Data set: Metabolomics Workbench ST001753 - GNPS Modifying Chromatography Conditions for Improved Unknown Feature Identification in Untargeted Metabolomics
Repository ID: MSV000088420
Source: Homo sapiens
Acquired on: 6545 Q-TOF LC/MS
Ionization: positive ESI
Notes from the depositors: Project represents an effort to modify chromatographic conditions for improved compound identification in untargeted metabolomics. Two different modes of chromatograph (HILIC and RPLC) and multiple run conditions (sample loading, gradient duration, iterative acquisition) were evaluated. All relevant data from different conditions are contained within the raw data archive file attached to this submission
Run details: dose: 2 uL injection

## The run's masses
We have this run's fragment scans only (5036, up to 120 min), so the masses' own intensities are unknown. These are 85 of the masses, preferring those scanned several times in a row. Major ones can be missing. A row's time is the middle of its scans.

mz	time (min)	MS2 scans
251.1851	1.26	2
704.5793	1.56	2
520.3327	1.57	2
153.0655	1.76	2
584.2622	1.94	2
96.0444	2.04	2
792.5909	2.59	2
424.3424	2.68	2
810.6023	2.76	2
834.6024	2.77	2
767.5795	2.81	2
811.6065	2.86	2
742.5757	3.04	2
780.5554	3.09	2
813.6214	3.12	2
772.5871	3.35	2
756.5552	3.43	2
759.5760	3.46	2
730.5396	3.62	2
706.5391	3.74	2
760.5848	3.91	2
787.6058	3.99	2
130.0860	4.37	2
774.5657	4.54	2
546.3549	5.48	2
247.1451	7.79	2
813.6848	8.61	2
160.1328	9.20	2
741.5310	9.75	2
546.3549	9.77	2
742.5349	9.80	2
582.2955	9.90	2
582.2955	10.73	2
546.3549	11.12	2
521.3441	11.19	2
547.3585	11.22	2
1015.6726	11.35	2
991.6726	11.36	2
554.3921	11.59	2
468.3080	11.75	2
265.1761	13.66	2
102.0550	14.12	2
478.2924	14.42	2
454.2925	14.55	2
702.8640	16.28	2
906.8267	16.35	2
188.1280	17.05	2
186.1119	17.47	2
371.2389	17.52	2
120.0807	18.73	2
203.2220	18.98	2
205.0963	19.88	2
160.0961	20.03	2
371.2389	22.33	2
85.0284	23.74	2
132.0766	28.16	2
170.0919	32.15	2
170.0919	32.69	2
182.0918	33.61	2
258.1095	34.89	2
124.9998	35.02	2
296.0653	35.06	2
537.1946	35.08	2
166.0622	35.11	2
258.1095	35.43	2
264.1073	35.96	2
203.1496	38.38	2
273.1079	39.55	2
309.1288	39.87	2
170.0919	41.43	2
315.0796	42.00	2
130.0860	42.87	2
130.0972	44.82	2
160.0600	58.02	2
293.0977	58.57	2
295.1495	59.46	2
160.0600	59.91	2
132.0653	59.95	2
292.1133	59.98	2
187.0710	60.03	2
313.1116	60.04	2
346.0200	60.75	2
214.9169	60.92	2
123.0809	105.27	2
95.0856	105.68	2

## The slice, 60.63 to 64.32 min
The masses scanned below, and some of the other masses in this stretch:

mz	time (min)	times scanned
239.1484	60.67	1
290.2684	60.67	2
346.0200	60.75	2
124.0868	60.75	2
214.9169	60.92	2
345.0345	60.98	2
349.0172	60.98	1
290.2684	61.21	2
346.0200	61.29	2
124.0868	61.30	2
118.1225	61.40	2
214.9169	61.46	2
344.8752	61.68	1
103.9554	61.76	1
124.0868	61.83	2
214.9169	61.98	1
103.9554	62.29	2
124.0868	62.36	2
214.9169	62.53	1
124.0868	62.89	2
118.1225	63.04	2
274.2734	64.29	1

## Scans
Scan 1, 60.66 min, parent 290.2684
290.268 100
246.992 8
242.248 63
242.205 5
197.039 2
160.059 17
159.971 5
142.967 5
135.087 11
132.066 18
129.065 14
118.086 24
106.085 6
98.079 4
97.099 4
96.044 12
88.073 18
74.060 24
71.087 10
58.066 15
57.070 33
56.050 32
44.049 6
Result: Ion formula C16H36NO3+; adduct and structure open. (p = 0.99). Class: Organonitrogen compounds.
Candidates for C16H35NO3 [M+H]+, with the chance of each:
- 0.52 N,N-bis(2-hydroxyethyl)dodecan-1-amine oxide, CCCCCCCCCCCC[N+]([O-])(CCO)CCO
- 0.48 something else

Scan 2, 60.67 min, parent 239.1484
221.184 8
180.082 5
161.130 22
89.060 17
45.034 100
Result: Peaks explained: 89.060 C4H9O2+, 45.034 C2H5O+. Likely formula C10H22O6 ([M+H]+, ion C10H23O6+). (p = 0.96).
Candidates for C10H22O6 [M+H]+, with the chance of each:
- 0.50 pentaethylene glycol, OCCOCCOCCOCCOCCO
- 0.50 something else

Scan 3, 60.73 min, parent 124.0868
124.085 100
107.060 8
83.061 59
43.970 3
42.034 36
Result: Assigned ions: 107.060 C6H7N2+, 83.061 C4H7N2+, 42.034 C2H4N+. Ion formula C6H10N3+; adduct and structure open. (p = 1.00) Class: Organonitrogen compounds.

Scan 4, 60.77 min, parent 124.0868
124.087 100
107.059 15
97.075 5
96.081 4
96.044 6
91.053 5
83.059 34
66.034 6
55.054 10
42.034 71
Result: Ion formula C6H10N3+; adduct and structure open. (p = 1.00)

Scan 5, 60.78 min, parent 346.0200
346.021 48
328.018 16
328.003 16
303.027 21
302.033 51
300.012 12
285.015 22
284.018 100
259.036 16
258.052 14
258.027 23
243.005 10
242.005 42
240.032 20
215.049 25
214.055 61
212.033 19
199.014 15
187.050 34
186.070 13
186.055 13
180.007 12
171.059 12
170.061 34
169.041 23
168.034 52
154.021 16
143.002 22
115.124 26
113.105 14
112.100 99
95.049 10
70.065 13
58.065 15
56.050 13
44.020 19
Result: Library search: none. Formula: undetermined. Small ions: 70.065 C4H8N+, 58.065 C3H8N+, 56.050 C3H6N+.

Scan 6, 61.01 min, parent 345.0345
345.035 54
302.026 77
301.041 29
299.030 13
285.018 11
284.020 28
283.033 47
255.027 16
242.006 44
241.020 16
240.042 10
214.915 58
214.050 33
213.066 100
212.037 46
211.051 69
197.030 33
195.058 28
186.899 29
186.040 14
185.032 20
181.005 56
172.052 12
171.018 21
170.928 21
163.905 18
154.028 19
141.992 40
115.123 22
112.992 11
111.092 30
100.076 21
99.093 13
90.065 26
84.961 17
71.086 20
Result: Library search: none. Formula: undetermined. Mass differences fit CH2O2 to 299.030. Small ions: 115.123 C6H15N2+, 111.092 C6H11N2+, 100.076 C5H10NO+, 71.086 C5H11+.

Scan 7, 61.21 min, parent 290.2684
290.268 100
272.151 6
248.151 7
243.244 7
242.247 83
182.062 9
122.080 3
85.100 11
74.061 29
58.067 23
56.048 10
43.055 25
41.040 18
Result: Ion formula C16H36NO3+; adduct and structure open. (p = 0.94).
Candidates, with the chance of each:
- 0.05 CCCCCCCCCCCCC[N+](CO)(CO)CO as [M]+ (in silico)
- 0.05 N,N-bis(2-hydroxyethyl)dodecan-1-amine oxide, CCCCCCCCCCCC[N+]([O-])(CCO)CCO as [M+H]+
- 0.03 CCCCCCCCCCCC[N+](CO)(CO)CCO as [M]+ (in silico)
- 0.87 something else

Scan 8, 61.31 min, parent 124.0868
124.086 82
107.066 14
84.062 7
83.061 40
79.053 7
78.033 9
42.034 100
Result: Assigned ions: 83.061 C4H7N2+, 78.033 C5H4N+, 42.034 C2H4N+. Ion formula C6H10N3+; adduct and structure open. (p = 0.98)

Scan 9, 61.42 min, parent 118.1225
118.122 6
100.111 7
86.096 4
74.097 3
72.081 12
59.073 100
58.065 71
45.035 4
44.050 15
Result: Ion formula C6H16NO+; adduct and structure open. (p = 1.00) Class: Organonitrogen compounds.

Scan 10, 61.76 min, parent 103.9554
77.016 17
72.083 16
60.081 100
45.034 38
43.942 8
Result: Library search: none. Formula: undetermined.

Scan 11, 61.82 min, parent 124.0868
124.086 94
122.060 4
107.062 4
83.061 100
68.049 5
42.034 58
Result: Ion formula C6H10N3+; adduct and structure open. (p = 1.00) Class: Organonitrogen compounds.

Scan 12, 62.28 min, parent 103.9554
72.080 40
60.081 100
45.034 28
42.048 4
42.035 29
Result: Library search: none. Formula: undetermined.

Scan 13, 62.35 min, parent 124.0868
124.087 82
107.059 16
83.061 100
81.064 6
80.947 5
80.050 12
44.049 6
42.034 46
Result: Assigned ions: 83.061 C4H7N2+, 44.049 C2H6N+, 42.034 C2H4N+. Ion formula C6H10N3+; adduct and structure open. (p = 1.00)

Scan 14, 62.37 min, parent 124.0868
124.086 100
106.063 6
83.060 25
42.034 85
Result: Likely formula C6H9N3 ([M+H]+, ion C6H10N3+). (p = 0.96).
Candidates for C6H9N3 [M+H]+, with the chance of each:
- 0.47 3,3'-Iminobispropanenitrile, N#CCCNCCC#N
- 0.35 2,5-dimethylpyrimidin-4-amine, Cc1ncc(C)c(N)n1
- 0.18 something else

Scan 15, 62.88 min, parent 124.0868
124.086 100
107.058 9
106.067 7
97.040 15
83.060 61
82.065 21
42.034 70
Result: Fragments: 83.060 C4H7N2+, 42.034 C2H4N+. Ion formula C6H10N3+; adduct and structure open. (p = 1.00)

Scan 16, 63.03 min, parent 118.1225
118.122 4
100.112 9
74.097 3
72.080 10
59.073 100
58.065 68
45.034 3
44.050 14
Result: Ion formula C6H16NO+; adduct and structure open. (p = 1.00) Class: Organonitrogen compounds.

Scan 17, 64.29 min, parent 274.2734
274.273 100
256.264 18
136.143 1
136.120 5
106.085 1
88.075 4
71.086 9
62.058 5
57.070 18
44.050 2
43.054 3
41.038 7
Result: Ion formula C16H36NO2+; adduct and structure open. (p = 1.00)

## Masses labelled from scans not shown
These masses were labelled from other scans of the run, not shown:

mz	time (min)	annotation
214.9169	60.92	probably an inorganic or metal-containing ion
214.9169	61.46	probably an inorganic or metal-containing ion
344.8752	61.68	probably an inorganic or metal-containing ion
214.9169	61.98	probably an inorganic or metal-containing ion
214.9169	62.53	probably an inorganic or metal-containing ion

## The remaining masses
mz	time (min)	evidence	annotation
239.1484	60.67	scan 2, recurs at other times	probably C10H22O6 [M+H]+ (perhaps background, or a peak's tail)
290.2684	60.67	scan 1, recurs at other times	C16H36NO3+ (perhaps background, or a peak's tail)
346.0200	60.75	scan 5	no label
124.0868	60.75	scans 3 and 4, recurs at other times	C6H10N3+ (perhaps background, or a peak's tail)
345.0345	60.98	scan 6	no label
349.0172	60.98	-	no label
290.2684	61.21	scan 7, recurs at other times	C16H36NO3+ (perhaps background, or a peak's tail)
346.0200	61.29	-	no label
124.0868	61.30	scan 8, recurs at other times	C6H10N3+ (perhaps background, or a peak's tail)
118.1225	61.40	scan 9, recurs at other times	C6H16NO+ (perhaps background, or a peak's tail)
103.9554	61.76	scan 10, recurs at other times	no label (perhaps background, or a peak's tail)
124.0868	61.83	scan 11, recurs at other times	C6H10N3+ (perhaps background, or a peak's tail)
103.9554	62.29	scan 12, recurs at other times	no label (perhaps background, or a peak's tail)
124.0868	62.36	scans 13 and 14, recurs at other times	probably C6H9N3 [M+H]+ (perhaps background, or a peak's tail)
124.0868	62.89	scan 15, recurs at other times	C6H10N3+ (perhaps background, or a peak's tail)
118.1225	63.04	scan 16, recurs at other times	C6H16NO+ (perhaps background, or a peak's tail)
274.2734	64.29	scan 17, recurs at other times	C16H36NO2+ (perhaps background, or a peak's tail)